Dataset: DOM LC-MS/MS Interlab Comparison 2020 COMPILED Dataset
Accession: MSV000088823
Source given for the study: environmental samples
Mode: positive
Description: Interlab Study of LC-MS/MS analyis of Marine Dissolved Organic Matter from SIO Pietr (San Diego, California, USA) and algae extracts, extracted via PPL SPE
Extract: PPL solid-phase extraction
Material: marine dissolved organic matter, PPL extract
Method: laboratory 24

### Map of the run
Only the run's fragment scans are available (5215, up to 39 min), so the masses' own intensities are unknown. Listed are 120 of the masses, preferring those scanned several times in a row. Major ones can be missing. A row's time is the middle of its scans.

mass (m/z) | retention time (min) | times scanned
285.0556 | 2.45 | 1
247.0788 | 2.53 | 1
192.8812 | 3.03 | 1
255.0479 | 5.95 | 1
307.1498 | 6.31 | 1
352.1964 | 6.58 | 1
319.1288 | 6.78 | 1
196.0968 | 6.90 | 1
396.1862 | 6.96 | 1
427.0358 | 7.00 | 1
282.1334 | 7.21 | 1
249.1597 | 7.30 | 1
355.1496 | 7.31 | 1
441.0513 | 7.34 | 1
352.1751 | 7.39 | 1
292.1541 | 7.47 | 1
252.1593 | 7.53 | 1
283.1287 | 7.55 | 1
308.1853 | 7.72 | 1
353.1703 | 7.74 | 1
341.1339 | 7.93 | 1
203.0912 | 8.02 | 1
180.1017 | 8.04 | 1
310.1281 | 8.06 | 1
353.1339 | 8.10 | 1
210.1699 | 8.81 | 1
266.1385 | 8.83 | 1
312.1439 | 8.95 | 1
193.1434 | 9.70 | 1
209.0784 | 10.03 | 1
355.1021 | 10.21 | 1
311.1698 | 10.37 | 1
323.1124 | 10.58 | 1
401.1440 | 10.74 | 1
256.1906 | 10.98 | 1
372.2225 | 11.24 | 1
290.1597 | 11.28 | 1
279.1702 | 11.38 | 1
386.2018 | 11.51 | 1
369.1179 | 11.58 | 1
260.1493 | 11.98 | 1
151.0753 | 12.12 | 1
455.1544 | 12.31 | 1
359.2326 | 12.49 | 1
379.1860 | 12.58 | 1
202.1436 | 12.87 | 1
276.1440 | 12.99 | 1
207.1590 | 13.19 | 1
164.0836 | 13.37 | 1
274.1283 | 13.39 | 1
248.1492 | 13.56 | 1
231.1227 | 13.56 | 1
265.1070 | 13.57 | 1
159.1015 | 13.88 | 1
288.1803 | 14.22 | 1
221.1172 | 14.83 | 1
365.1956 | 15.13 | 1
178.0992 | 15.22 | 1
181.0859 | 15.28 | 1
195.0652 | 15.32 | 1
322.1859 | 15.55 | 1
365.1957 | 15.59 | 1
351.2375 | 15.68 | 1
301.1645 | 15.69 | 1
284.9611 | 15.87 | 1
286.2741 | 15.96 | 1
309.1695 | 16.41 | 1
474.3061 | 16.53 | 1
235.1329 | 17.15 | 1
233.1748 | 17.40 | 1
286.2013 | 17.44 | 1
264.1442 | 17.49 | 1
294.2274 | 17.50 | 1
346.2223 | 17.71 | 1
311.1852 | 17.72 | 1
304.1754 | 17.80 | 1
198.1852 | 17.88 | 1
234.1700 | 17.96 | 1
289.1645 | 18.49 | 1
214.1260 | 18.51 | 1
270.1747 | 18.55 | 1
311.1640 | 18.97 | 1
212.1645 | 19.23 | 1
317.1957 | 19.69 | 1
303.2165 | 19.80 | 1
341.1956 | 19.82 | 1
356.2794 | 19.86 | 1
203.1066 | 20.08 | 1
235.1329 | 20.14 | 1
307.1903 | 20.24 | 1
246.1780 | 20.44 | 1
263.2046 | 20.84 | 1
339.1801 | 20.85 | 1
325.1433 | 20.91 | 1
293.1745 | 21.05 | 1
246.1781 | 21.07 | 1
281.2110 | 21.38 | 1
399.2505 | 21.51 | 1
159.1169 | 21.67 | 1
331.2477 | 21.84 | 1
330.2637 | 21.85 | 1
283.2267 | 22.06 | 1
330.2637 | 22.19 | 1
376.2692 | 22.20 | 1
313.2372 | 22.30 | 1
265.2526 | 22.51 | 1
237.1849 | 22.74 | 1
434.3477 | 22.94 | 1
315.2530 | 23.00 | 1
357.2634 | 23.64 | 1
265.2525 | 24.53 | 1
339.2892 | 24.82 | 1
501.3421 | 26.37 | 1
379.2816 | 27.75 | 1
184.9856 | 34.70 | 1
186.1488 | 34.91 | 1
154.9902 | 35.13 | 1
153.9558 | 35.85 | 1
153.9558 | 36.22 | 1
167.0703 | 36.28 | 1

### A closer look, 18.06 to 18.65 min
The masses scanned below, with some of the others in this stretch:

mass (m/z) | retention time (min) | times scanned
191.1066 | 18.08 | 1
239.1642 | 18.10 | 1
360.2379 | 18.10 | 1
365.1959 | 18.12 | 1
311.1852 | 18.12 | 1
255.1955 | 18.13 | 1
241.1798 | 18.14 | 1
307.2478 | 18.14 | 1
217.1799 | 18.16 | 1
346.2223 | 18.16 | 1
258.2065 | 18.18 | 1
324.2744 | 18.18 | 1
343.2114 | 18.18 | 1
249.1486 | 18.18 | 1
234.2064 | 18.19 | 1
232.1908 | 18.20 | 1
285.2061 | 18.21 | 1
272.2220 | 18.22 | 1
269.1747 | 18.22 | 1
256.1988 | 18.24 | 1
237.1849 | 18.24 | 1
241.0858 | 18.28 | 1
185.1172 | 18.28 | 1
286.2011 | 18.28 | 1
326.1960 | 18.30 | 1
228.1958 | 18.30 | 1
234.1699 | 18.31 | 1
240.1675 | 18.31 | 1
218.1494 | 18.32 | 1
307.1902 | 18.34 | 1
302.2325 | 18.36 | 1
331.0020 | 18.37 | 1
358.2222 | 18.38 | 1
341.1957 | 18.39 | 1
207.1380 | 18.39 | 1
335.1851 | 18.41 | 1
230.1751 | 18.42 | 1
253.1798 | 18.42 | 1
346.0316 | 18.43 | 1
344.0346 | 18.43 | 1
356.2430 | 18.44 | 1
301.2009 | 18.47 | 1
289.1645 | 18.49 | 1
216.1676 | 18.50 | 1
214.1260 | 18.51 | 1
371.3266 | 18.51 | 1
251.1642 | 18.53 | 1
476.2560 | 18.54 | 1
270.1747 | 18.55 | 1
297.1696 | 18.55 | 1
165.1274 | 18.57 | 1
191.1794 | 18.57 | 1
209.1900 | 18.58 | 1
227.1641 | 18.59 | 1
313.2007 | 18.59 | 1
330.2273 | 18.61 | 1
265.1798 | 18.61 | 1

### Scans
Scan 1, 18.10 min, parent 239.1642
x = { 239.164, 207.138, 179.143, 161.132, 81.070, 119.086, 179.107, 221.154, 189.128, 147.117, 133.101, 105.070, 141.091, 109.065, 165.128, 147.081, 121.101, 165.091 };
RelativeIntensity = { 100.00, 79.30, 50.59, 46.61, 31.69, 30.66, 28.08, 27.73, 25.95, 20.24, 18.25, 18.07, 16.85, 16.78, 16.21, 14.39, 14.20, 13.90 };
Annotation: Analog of Methyl jasmonate (CCC=CCC1C(=O)CCC1CC(=O)OC); mass difference +14.0157, +CH2. So [M+H]+ of C14H22O3. The link is tentative.
Assigned peaks: 81.070 C6H9+ | 105.070 C8H9+ | 109.065 C7H9O+ | 119.086 C9H11+ | 121.101 C9H13+ | 133.101 C10H13+ | 147.117 C11H15+ loss of C3H8O3 | 161.132 C12H17+ loss of C2H6O3 | 165.091 C10H13O2+ loss of C4H10O | 165.128 C11H17O+ loss of C3H6O2 | 179.107 C11H15O2+ loss of C3H8O | 179.143 C12H19O+ loss of C2H4O2 | 189.128 C13H17O+ | 207.138 C13H19O2+ loss of CH4O | 221.154 C14H21O2+ loss of H2O | 239.164 precursor

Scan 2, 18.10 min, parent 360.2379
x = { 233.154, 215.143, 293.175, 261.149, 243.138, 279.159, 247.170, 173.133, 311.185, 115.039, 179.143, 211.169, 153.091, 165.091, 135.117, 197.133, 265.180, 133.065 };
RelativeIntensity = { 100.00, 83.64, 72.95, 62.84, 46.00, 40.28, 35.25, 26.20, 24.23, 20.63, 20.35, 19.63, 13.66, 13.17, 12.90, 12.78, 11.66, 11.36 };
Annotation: C18H34NO6+; most likely C18H30O6 as [M+NH4]+. No structure assigned.
Assigned peaks: 115.039 C5H7O3+ | 133.065 C9H9O+ | 135.117 C10H15+ | 153.091 C9H13O2+ | 165.091 C10H13O2+ | 173.133 C13H17+ | 179.143 C12H19O+ | 197.133 C15H17+ | 211.169 C13H23O2+ | 215.143 C15H19O+ | 233.154 C15H21O2+ | 243.138 C16H19O2+ | 247.170 C16H23O2+ | 261.149 C16H21O3+ | 265.180 C16H25O3+ | 279.159 C16H23O4+ | 293.175 C17H25O4+ | 311.185 C17H27O5+

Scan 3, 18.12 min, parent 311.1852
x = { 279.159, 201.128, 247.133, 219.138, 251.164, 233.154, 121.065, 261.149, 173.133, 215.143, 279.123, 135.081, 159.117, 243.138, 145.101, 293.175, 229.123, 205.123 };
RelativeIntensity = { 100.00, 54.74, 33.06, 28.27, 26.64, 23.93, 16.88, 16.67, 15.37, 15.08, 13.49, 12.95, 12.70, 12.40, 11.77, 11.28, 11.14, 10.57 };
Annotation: Composition C17H27O5+; not identified further.
Assigned peaks: 121.065 C8H9O+ | 135.081 C9H11O+ | 145.101 C11H13+ | 159.117 C12H15+ | 173.133 C13H17+ | 201.128 C14H17O+ | 205.123 C13H17O2+ | 215.143 C15H19O+ | 219.138 C14H19O2+ loss of C3H8O3 | 229.123 C15H17O2+ | 233.154 C15H21O2+ loss of C2H6O3 | 243.138 C16H19O2+ | 247.133 C15H19O3+ | 251.164 C15H23O3+ loss of C2H4O2 | 261.149 C16H21O3+ | 279.159 C16H23O4+ loss of CH4O | 293.175 C17H25O4+ loss of H2O

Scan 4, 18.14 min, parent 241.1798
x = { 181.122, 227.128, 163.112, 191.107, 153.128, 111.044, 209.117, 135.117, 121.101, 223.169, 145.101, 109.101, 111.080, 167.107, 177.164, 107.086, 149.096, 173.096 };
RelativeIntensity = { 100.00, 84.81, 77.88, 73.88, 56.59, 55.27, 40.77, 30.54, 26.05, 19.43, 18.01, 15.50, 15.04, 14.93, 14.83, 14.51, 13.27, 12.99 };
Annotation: Composition C14H25O3+; not identified further.
Assigned peaks: 107.086 C8H11+ | 109.101 C8H13+ | 111.044 C6H7O2+ | 111.080 C7H11O+ | 121.101 C9H13+ | 135.117 C10H15+ | 145.101 C11H13+ | 153.128 C10H17O+ loss of C4H8O2 | 163.112 C11H15O+ | 167.107 C10H15O2+ loss of C4H10O | 177.164 C13H21+ loss of CH2O2 + H2O | 181.122 C11H17O2+ loss of C3H8O | 223.169 C14H23O2+ loss of H2O

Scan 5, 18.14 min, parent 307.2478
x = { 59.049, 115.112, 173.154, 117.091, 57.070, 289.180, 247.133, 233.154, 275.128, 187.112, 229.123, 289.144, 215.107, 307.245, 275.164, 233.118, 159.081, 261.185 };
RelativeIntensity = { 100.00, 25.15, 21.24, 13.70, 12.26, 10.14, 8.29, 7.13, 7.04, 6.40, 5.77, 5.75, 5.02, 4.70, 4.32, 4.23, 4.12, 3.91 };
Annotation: C16H35O5+; most likely C16H34O5 as [M+H]+. No structure assigned. Likely class: Organooxygen compounds.
Assigned peaks: 57.070 C4H9+ | 59.049 C3H7O+ | 115.112 C7H15O+ | 117.091 C6H13O2+ | 173.154 C10H21O2+ | 307.245 precursor
Candidates for C16H34O5 [M+H]+, with the chance of each: 0.23 3-[3-[3-(3-butoxypropoxy)propoxy]propoxy]propan-1-ol, CCCCOCCCOCCCOCCCOCCCO | 0.13 CCCCOCC(C)OCC(C)OCC(C)OCC(C)O | 0.64 not listed

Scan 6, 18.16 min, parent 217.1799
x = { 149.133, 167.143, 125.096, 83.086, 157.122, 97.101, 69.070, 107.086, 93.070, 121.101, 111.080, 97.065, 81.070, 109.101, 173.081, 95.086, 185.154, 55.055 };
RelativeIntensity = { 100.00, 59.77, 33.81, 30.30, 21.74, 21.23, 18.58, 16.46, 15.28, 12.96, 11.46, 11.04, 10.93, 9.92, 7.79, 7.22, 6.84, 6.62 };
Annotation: Level 3: related to the [M+H]+ ion of Dodecanedioic acid, O=C(O)CCCCCCCCCCC(=O)O, with +H2 -O (-13.9793 Da). Likely C12H24O3, observed as [M+H]+. The scaffold is a hypothesis.
Assigned peaks: 55.055 C4H7+ | 69.070 C5H9+ | 81.070 C6H9+ | 83.086 C6H11+ | 93.070 C7H9+ | 95.086 C7H11+ | 97.065 C6H9O+ | 97.101 C7H13+ | 107.086 C8H11+ | 109.101 C8H13+ | 111.080 C7H11O+ | 121.101 C9H13+ | 149.133 C11H17+ | 167.143 C11H19O+ | 185.154 C11H21O2+ loss of CH4O

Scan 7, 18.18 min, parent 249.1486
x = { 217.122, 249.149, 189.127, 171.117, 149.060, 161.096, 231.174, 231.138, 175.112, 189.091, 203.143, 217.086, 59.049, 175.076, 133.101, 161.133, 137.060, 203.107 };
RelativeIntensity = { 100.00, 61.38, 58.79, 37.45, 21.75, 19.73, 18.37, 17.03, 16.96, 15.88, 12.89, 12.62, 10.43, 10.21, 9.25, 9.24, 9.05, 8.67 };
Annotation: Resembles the [M+H]+ spectrum of a known compound (CC1C(=O)OC2C1CCC1(C)C(=O)C(=O)C(O)C(C)C21, m/z 281.1384); the precursor differs by -O2. Formula C15H20O3, [M+H]+. The formula is firmer than the structure.
Assigned peaks: 133.101 C10H13+ | 161.096 C11H13O+ loss of C4H8O2 | 161.133 C12H17+ loss of C3H4O3 | 171.117 C13H15+ loss of C2H6O3 | 175.076 C11H11O2+ loss of C4H10O | 175.112 C12H15O+ loss of C3H6O2 | 189.091 C12H13O2+ loss of C3H8O | 189.127 C13H17O+ loss of C2H4O2 | 203.143 C14H19O+ loss of CH2O2 | 217.122 C14H17O2+ loss of CH4O | 231.138 C15H19O2+ loss of H2O | 249.149 precursor

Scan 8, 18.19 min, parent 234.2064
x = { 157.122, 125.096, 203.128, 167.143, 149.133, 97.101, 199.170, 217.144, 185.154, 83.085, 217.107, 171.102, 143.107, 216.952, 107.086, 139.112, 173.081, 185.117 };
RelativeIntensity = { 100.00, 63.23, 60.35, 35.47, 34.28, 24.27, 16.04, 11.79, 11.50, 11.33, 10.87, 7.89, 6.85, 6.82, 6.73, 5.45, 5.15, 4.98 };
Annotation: C12H28NO3+; most likely C12H24O3 as [M+NH4]+. No structure assigned.
Assigned peaks: 83.085 C6H11+ | 97.101 C7H13+ | 107.086 C8H11+ | 125.096 C8H13O+ | 139.112 C9H15O+ | 149.133 C11H17+ | 157.122 C9H17O2+ | 167.143 C11H19O+ | 185.154 C11H21O2+ | 199.170 C12H23O2+ loss of H2O + NH3

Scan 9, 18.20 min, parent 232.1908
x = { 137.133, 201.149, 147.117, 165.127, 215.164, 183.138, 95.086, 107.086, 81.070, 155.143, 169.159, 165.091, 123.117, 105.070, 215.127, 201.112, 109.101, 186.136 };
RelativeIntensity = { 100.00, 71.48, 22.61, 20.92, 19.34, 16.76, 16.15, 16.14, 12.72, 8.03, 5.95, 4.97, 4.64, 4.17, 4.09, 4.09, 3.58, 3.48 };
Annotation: Composition C12H26NO3+; not identified further.
Assigned peaks: 81.070 C6H9+ | 95.086 C7H11+ | 105.070 C8H9+ | 107.086 C8H11+ | 123.117 C9H15+ | 137.133 C10H17+ | 147.117 C11H15+ | 155.143 C10H19O+ loss of C2H7NO2 | 165.127 C11H17O+ | 169.159 C11H21O+ loss of CH5NO2 | 183.138 C11H19O2+ | 201.149 C11H21O3+ loss of CH5N | 215.164 C12H23O3+ loss of NH3

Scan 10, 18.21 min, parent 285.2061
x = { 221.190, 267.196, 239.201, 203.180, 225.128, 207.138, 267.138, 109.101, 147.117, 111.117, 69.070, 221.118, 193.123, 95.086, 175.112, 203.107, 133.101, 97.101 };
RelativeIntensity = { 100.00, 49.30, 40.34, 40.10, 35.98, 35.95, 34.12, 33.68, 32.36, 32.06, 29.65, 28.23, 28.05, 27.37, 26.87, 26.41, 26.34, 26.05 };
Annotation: Composition C16H29O4+; not identified further.
Assigned peaks: 69.070 C5H9+ | 95.086 C7H11+ | 97.101 C7H13+ | 109.101 C8H13+ | 111.117 C8H15+ | 133.101 C10H13+ | 147.117 C11H15+ | 203.180 C15H23+ | 207.138 C13H19O2+ | 221.190 C15H25O+ loss of CH2O2 + H2O | 239.201 C15H27O2+ loss of CH2O2 | 267.196 C16H27O3+ loss of H2O

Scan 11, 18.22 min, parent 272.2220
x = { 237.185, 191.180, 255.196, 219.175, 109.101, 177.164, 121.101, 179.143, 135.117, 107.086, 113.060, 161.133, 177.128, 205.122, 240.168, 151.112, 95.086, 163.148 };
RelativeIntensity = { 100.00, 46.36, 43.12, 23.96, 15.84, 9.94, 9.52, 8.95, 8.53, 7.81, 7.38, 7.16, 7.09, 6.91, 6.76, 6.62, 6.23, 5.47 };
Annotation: Composition C15H30NO3+; not identified further.
Assigned peaks: 95.086 C7H11+ | 107.086 C8H11+ | 109.101 C8H13+ | 113.060 C6H9O2+ | 121.101 C9H13+ | 135.117 C10H15+ | 161.133 C12H17+ | 163.148 C12H19+ | 177.128 C12H17O+ | 177.164 C13H21+ | 179.143 C12H19O+ | 191.180 C14H23+ | 219.175 C15H23O+ loss of 2 H2O + NH3 | 237.185 C15H25O2+ loss of H2O + NH3 | 255.196 C15H27O3+ loss of NH3

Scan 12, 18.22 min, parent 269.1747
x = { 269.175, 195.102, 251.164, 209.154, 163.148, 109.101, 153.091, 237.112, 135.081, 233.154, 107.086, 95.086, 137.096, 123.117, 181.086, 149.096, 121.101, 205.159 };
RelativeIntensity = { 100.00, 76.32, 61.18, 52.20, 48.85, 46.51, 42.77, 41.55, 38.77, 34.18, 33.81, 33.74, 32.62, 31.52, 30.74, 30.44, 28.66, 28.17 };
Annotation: Composition C15H25O4+; not identified further.
Assigned peaks: 95.086 C7H11+ | 107.086 C8H11+ | 109.101 C8H13+ | 121.101 C9H13+ | 123.117 C9H15+ | 135.081 C9H11O+ | 137.096 C9H13O+ | 149.096 C10H13O+ | 153.091 C9H13O2+ | 163.148 C12H19+ | 181.086 C10H13O3+ loss of C5H12O | 195.102 C11H15O3+ loss of C4H10O | 205.159 C14H21O+ loss of CH2O2 + H2O | 209.154 C13H21O2+ loss of C2H4O2 | 233.154 C15H21O2+ loss of 2 H2O | 251.164 C15H23O3+ loss of H2O | 269.175 precursor

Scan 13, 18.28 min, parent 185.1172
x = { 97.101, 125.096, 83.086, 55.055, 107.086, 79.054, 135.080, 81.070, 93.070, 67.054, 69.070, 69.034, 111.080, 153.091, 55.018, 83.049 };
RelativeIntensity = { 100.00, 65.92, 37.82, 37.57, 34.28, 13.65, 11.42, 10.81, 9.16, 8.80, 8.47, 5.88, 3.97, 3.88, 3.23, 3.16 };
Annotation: Level 3: related to the [M+H-H2O]+ ion of Azelaic acid, O=C(O)CCCCCCCC(=O)O, with +CH2 (+14.0157 Da). Ion formula C10H17O3+. Most simply one more CH2 (methylated form or homolog), position undetermined. The formula is firmer than the structure.
Assigned peaks: 55.018 C3H3O+ | 55.055 C4H7+ | 67.054 C5H7+ | 69.034 C4H5O+ | 69.070 C5H9+ | 79.054 C6H7+ | 81.070 C6H9+ | 83.049 C5H7O+ | 83.086 C6H11+ | 93.070 C7H9+ loss of C3H8O3 | 97.101 C7H13+ loss of C3H4O3 | 107.086 C8H11+ loss of C2H6O3 | 111.080 C7H11O+ loss of C3H6O2 | 125.096 C8H13O+ loss of C2H4O2 | 135.080 C9H11O+

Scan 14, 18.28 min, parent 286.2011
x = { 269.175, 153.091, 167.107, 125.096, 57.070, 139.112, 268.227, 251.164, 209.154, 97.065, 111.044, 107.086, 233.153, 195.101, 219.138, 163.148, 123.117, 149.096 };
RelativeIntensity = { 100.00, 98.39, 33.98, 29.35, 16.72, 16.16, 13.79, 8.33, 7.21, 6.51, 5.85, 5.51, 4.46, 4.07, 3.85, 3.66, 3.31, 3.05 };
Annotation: Composition C15H28NO4+; not identified further.
Assigned peaks: 57.070 C4H9+ | 97.065 C6H9O+ | 107.086 C8H11+ | 111.044 C6H7O2+ | 125.096 C8H13O+ | 139.112 C9H15O+ | 153.091 C9H13O2+ | 167.107 C10H15O2+ | 209.154 C13H21O2+ loss of C2H7NO2 | 233.153 C15H21O2+ loss of 2 H2O + NH3 | 251.164 C15H23O3+ loss of H2O + NH3 | 269.175 C15H25O4+ loss of NH3

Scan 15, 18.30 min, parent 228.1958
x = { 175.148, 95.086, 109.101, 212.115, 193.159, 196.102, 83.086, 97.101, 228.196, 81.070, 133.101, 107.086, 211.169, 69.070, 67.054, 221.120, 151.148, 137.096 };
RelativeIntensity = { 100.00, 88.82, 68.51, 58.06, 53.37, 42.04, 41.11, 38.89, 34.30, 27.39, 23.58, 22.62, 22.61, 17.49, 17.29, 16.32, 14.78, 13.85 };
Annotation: Composition C13H26NO2+; not identified further. Likely class: Fatty Acyls.
Assigned peaks: 67.054 C5H7+ | 69.070 C5H9+ | 81.070 C6H9+ | 83.086 C6H11+ | 95.086 C7H11+ | 97.101 C7H13+ | 107.086 C8H11+ | 109.101 C8H13+ | 133.101 C10H13+ | 151.148 C11H19+ loss of C2H7NO2 | 175.148 C13H19+ loss of 2 H2O + NH3 | 193.159 C13H21O+ loss of H2O + NH3 | 211.169 C13H23O2+ loss of NH3 | 228.196 precursor

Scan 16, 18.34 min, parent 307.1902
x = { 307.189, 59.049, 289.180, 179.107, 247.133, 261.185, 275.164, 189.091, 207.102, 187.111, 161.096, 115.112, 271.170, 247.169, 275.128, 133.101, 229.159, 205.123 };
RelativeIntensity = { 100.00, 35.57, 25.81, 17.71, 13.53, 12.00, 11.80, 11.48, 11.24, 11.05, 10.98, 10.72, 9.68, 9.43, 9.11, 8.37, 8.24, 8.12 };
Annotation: Composition C18H27O4+; not identified further.
Assigned peaks: 59.049 C3H7O+ | 115.112 C7H15O+ | 133.101 C10H13+ | 161.096 C11H13O+ | 179.107 C11H15O2+ | 187.111 C13H15O+ | 189.091 C12H13O2+ | 205.123 C13H17O2+ | 207.102 C12H15O3+ | 229.159 C16H21O+ loss of C2H6O3 | 247.133 C15H19O3+ loss of C3H8O | 247.169 C16H23O2+ loss of C2H4O2 | 261.185 C17H25O2+ loss of CH2O2 | 271.170 C18H23O2+ loss of 2 H2O | 275.164 C17H23O3+ loss of CH4O | 289.180 C18H25O3+ loss of H2O | 307.189 precursor

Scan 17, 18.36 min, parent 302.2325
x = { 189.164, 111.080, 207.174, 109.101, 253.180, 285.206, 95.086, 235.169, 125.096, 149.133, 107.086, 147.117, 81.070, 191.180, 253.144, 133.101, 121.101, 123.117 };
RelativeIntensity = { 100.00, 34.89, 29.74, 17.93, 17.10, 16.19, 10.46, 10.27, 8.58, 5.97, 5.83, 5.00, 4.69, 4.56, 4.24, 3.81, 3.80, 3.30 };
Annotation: Composition C16H32NO4+; not identified further.
Assigned peaks: 81.070 C6H9+ | 95.086 C7H11+ | 107.086 C8H11+ | 109.101 C8H13+ | 111.080 C7H11O+ | 125.096 C8H13O+ | 147.117 C11H15+ | 149.133 C11H17+ | 189.164 C14H21+ | 191.180 C14H23+ | 207.174 C14H23O+ | 235.169 C15H23O2+ | 253.180 C15H25O3+ | 285.206 C16H29O4+ loss of NH3

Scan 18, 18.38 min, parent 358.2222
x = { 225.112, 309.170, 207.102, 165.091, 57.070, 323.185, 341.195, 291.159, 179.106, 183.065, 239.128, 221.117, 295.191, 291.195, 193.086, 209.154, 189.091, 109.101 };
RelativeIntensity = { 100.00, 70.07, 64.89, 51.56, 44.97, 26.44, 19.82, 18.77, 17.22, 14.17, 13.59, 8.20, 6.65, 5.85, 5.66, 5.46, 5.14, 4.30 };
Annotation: C18H32NO6+; most likely C18H28O6 as [M+NH4]+. No structure assigned.
Assigned peaks: 57.070 C4H9+ | 109.101 C8H13+ | 165.091 C10H13O2+ | 179.106 C11H15O2+ | 183.065 C9H11O4+ | 189.091 C12H13O2+ | 193.086 C11H13O3+ | 209.154 C13H21O2+ | 225.112 C12H17O4+ | 239.128 C13H19O4+ | 291.159 C17H23O4+ | 295.191 C17H27O4+ loss of CH5NO2 | 309.170 C17H25O5+ | 323.185 C18H27O5+ loss of H2O + NH3 | 341.195 C18H29O6+ loss of NH3

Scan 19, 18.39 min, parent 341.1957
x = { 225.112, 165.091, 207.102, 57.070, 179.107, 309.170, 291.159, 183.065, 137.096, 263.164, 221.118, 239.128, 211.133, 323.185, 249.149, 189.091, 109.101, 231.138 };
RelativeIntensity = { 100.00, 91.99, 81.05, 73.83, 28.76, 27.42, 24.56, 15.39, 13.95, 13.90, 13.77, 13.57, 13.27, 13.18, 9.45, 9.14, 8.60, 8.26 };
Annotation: Elutes with scan 18, and the two masses fit one molecule, C18H28O6, as [M+NH4]+ there and [M+H]+ here. That would make the ion C18H29O6+.
Assigned peaks: 57.070 C4H9+ | 109.101 C8H13+ | 137.096 C9H13O+ | 165.091 C10H13O2+ | 179.107 C11H15O2+ | 183.065 C9H11O4+ | 207.102 C12H15O3+ | 211.133 C12H19O3+ | 221.118 C13H17O3+ | 225.112 C12H17O4+ | 231.138 C15H19O2+ | 239.128 C13H19O4+ | 249.149 C15H21O3+ loss of C3H8O3 | 263.164 C16H23O3+ loss of C2H6O3 | 291.159 C17H23O4+ | 309.170 C17H25O5+ loss of CH4O | 323.185 C18H27O5+ loss of H2O

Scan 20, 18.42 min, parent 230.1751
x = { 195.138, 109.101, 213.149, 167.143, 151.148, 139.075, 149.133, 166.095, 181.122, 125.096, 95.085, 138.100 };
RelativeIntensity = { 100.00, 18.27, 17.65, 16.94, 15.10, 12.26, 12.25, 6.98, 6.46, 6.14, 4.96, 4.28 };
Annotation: Level 3: related to the [M+NH4]+ ion of 2-((1S)-1-Hydroxypentyl)-4-methoxy-2,3-dihydropyran-6-one, CCCCC(O)C1CC(OC)=CC(=O)O1, with +CH2 -O (-1.9793 Da). So [M+NH4]+ of C12H20O3. The link is tentative.
Assigned peaks: 95.085 C7H11+ | 109.101 C8H13+ | 149.133 C11H17+ | 151.148 C11H19+ loss of CH5NO3 | 167.143 C11H19O+ loss of CH5NO2 | 181.122 C11H17O2+ | 195.138 C12H19O2+ loss of H2O + NH3 | 213.149 C12H21O3+ loss of NH3

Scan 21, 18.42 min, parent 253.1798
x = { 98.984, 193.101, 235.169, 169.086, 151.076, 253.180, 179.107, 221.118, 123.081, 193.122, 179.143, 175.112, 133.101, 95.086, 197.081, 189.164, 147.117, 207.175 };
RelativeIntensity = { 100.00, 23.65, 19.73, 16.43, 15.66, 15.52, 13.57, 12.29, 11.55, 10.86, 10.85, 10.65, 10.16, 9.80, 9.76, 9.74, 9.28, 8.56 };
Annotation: C15H25O3+; most likely C15H24O3 as [M+H]+. No structure assigned.

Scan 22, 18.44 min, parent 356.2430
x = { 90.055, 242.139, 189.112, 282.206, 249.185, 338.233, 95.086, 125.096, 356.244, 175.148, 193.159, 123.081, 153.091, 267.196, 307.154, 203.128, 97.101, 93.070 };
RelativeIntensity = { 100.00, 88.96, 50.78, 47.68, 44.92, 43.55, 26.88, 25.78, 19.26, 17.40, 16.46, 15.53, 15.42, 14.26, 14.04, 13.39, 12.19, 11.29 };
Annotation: Composition C19H34NO5+; not identified further. Likely class: Carboxylic acids and derivatives.
Assigned peaks: 90.055 C3H8NO2+ | 93.070 C7H9+ | 95.086 C7H11+ | 97.101 C7H13+ | 123.081 C8H11O+ | 125.096 C8H13O+ | 153.091 C9H13O2+ | 175.148 C13H19+ | 189.112 C9H17O4+ | 193.159 C13H21O+ | 203.128 C10H19O4+ | 242.139 C12H20NO4+ | 249.185 C16H25O2+ | 267.196 C16H27O3+ loss of C3H7NO2 | 282.206 C16H28NO3+ loss of C3H6O2 | 338.233 C19H32NO4+ loss of H2O | 356.244 precursor

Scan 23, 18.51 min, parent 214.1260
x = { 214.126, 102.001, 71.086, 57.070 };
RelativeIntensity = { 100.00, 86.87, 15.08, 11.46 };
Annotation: Composition C11H20NOS+; not identified further.
Assigned peaks: 57.070 C4H9+ | 71.086 C5H11+ | 102.001 C3H4NOS+ | 214.126 precursor

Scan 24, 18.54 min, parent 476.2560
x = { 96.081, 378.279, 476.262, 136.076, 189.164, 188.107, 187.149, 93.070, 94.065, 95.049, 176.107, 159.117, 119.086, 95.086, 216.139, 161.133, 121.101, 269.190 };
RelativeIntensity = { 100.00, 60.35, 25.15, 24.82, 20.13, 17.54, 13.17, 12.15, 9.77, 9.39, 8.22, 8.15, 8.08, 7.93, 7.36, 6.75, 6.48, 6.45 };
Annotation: Precursor loses H3PO4 to 378.279. Small ions: 159.117 C12H15+, 136.076 C8H10NO+, 121.101 C9H13+, 119.086 C9H11+, 96.081 C6H10N+, 95.086 C7H11+, 95.049 C6H7O+, 94.065 C6H8N+, 93.070 C7H9+. Often a marker: 136.076 (tyrosine immonium); isomers are possible. Ranked ion formulas (unconfirmed): C26H39NO5P+, score 0.32.

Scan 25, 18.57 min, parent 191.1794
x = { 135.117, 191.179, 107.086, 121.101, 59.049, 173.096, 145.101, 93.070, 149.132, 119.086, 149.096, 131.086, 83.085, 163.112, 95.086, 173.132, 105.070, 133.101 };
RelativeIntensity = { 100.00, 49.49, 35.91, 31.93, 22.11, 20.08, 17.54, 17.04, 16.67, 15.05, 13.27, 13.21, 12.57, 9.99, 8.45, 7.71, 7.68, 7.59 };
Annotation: Composition C14H23+; not identified further.
Assigned peaks: 83.085 C6H11+ | 93.070 C7H9+ loss of C7H14 | 95.086 C7H11+ loss of C7H12 | 105.070 C8H9+ loss of C6H14 | 107.086 C8H11+ loss of C6H12 | 119.086 C9H11+ loss of C5H12 | 121.101 C9H13+ loss of C5H10 | 133.101 C10H13+ loss of C4H10 | 135.117 C10H15+ loss of C4H8 | 149.132 C11H17+ loss of C3H6 | 191.179 precursor

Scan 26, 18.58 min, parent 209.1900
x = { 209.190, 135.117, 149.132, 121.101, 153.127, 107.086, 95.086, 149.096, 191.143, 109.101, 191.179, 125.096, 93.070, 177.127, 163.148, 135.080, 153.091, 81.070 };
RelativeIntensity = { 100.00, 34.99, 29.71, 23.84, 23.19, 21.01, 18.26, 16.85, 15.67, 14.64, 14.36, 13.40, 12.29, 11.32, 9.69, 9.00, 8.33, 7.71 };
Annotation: Composition C14H25O+; not identified further.
Assigned peaks: 81.070 C6H9+ | 93.070 C7H9+ | 95.086 C7H11+ | 107.086 C8H11+ | 109.101 C8H13+ | 121.101 C9H13+ loss of C5H12O | 125.096 C8H13O+ loss of C6H12 | 135.117 C10H15+ loss of C4H10O | 149.132 C11H17+ loss of C3H8O | 153.127 C10H17O+ loss of C4H8 | 163.148 C12H19+ loss of C2H6O | 191.179 C14H23+ loss of H2O | 209.190 precursor

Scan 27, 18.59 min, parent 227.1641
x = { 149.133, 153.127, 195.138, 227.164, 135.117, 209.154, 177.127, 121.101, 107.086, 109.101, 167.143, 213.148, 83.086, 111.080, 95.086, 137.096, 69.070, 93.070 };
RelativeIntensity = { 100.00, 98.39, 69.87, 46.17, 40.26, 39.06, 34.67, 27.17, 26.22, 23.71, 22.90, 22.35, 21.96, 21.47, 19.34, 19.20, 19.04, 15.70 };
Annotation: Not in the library, but it fragments like Methyl jasmonate (CCC=CCC1C(=O)CCC1CC(=O)OC) offset by +2.0157 = +H2. So [M+H]+ of C13H22O3. Suggests two more hydrogens (a reduced form). The scaffold is a hypothesis.
Assigned peaks: 69.070 C5H9+ | 83.086 C6H11+ | 93.070 C7H9+ | 95.086 C7H11+ | 107.086 C8H11+ | 109.101 C8H13+ | 111.080 C7H11O+ | 121.101 C9H13+ | 135.117 C10H15+ loss of C3H8O3 | 149.133 C11H17+ loss of C2H6O3 | 153.127 C10H17O+ loss of C3H6O2 | 167.143 C11H19O+ loss of C2H4O2 | 177.127 C12H17O+ | 195.138 C12H19O2+ loss of CH4O | 209.154 C13H21O2+ loss of H2O | 227.164 precursor

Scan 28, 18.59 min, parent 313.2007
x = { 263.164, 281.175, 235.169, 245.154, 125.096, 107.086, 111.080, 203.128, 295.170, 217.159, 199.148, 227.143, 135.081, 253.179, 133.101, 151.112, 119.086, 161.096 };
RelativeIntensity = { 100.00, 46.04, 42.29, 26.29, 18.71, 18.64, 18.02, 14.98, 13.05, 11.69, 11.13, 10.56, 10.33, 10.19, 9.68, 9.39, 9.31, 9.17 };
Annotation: Composition C17H29O5+; not identified further.
Assigned peaks: 107.086 C8H11+ | 111.080 C7H11O+ | 119.086 C9H11+ | 125.096 C8H13O+ | 133.101 C10H13+ | 135.081 C9H11O+ | 151.112 C10H15O+ | 161.096 C11H13O+ | 199.148 C15H19+ | 203.128 C10H19O4+ | 217.159 C15H21O+ | 227.143 C16H19O+ | 235.169 C15H23O2+ loss of C2H6O3 | 245.154 C16H21O2+ | 253.179 C15H25O3+ loss of C2H4O2 | 263.164 C16H23O3+ | 281.175 C16H25O4+ loss of CH4O

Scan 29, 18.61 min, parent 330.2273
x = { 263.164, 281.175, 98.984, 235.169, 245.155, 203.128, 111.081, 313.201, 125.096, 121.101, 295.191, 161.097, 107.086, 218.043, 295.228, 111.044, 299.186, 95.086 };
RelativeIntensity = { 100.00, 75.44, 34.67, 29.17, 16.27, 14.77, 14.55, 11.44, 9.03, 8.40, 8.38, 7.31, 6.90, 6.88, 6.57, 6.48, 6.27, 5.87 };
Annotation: C17H32NO5+; most likely C17H28O5 as [M+NH4]+. No structure assigned.
Assigned peaks: 95.086 C7H11+ | 107.086 C8H11+ | 111.044 C6H7O2+ | 111.081 C7H11O+ | 121.101 C9H13+ | 125.096 C8H13O+ | 161.097 C11H13O+ | 203.128 C10H19O4+ | 235.169 C15H23O2+ | 245.155 C16H21O2+ | 263.164 C16H23O3+ | 281.175 C16H25O4+ | 295.191 C17H27O4+ loss of H2O + NH3 | 299.186 C16H27O5+ loss of CH5N | 313.201 C17H29O5+ loss of NH3

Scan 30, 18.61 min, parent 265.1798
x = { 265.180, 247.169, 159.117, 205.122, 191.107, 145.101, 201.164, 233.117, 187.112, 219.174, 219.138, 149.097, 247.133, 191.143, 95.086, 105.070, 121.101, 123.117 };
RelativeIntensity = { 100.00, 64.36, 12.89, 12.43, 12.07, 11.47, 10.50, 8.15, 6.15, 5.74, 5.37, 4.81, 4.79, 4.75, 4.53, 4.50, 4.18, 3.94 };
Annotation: Level 3: related to the [M+H]+ ion of parthenolide, C=C1C(=O)OC2C1CCC(C)=CCCC1(C)OC21, with +CH4 (+16.0313 Da). So [M+H]+ of C16H24O3. The scaffold is a hypothesis.
Assigned peaks: 95.086 C7H11+ | 105.070 C8H9+ | 121.101 C9H13+ | 123.117 C9H15+ | 145.101 C11H13+ | 149.097 C10H13O+ | 159.117 C12H15+ | 187.112 C13H15O+ | 191.107 C12H15O2+ loss of C4H10O | 191.143 C13H19O+ loss of C3H6O2 | 201.164 C15H21+ loss of CH2O2 + H2O | 205.122 C13H17O2+ loss of C3H8O | 219.138 C14H19O2+ loss of C2H6O | 219.174 C15H23O+ loss of CH2O2 | 247.169 C16H23O2+ loss of H2O | 265.180 precursor

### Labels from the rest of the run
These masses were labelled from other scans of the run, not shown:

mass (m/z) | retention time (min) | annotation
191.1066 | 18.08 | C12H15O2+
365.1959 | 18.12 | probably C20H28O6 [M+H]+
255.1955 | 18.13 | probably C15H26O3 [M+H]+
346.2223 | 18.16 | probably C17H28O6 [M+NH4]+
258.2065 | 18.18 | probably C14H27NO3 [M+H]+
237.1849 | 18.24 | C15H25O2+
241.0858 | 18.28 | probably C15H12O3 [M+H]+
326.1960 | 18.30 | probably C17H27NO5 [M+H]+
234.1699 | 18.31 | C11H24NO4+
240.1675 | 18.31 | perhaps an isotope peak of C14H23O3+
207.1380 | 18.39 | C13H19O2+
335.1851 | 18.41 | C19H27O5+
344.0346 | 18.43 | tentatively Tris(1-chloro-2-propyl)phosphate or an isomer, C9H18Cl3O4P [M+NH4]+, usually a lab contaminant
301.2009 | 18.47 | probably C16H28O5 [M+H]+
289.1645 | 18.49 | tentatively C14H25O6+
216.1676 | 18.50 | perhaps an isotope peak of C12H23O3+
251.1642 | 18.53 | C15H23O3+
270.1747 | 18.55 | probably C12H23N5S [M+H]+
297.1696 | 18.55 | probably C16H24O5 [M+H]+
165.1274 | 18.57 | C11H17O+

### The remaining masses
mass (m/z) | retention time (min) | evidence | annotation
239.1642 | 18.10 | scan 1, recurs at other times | probably C14H22O3 [M+H]+ (perhaps background, or a peak's tail)
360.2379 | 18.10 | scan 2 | probably C18H30O6 [M+NH4]+
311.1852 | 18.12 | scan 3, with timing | probably [M+H-H2O]+ of the molecule that gives 346.2223 (C17H28O6)
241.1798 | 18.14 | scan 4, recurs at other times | C14H25O3+ (perhaps background, or a peak's tail)
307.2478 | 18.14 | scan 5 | probably C16H34O5 [M+H]+
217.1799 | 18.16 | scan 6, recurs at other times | probably C12H24O3 [M+H]+ (perhaps background, or a peak's tail)
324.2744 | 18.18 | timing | probably [M+NH4]+ of the molecule that gives 307.2478 (C16H34O5)
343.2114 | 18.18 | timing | probably [M+H]+ of the molecule that gives 360.2379 (C18H30O6)
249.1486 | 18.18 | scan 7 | probably C15H20O3 [M+H]+
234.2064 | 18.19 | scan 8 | probably C12H24O3 [M+NH4]+
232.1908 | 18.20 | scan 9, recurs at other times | C12H26NO3+ (perhaps background, or a peak's tail)
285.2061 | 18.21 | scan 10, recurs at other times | C16H29O4+ (perhaps background, or a peak's tail)
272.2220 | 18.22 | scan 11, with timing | probably [M+NH4]+ of the molecule that gives 255.1955 (C15H26O3)
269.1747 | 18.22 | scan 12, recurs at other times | C15H25O4+ (perhaps background, or a peak's tail)
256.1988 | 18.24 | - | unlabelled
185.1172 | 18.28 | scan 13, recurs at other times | C10H17O3+ (perhaps background, or a peak's tail)
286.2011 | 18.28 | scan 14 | C15H28NO4+
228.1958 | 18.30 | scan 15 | C13H26NO2+
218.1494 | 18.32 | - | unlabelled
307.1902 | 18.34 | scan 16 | C18H27O4+
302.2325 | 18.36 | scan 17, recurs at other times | C16H32NO4+ (perhaps background, or a peak's tail)
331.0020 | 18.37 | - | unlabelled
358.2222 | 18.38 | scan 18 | probably C18H28O6 [M+NH4]+
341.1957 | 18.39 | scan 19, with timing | probably [M+H]+ of the molecule that gives 358.2222 (C18H28O6)
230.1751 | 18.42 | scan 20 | probably C12H20O3 [M+NH4]+
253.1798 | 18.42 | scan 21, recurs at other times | probably C15H24O3 [M+H]+ (perhaps background, or a peak's tail)
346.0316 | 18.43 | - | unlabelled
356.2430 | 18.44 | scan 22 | C19H34NO5+
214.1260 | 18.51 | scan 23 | C11H20NOS+
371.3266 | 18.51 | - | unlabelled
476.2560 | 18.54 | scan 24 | unlabelled
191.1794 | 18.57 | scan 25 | C14H23+
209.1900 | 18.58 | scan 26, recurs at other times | C14H25O+ (perhaps background, or a peak's tail)
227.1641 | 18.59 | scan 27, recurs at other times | probably C13H22O3 [M+H]+ (perhaps background, or a peak's tail)
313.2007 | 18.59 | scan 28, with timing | probably [M+H]+ of the molecule that gives 330.2273 (C17H28O5)
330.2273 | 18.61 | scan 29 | probably C17H28O5 [M+NH4]+
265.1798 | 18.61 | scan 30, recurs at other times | probably C16H24O3 [M+H]+ (perhaps background, or a peak's tail)

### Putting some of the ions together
- At 18.10 min, 2 masses probably come from one molecule, C18H30O6: 360.2379 [M+NH4]+ and 343.2114 [M+H]+.
- At 18.13 min, 2 masses probably come from one molecule, C15H26O3: 255.1955 [M+H]+ and 272.2220 [M+NH4]+.
- At 18.14 min, 2 masses probably come from one molecule, C16H34O5: 307.2478 [M+H]+ and 324.2744 [M+NH4]+.
- At 18.16 min, 2 masses probably come from one molecule, C17H28O6: 346.2223 [M+NH4]+ and 311.1852 [M+H-H2O]+.
- At 18.38 min, 2 masses probably come from one molecule, C18H28O6: 358.2222 [M+NH4]+ and 341.1957 [M+H]+.
- At 18.61 min, 2 masses probably come from one molecule, C17H28O5: 330.2273 [M+NH4]+ and 313.2007 [M+H]+.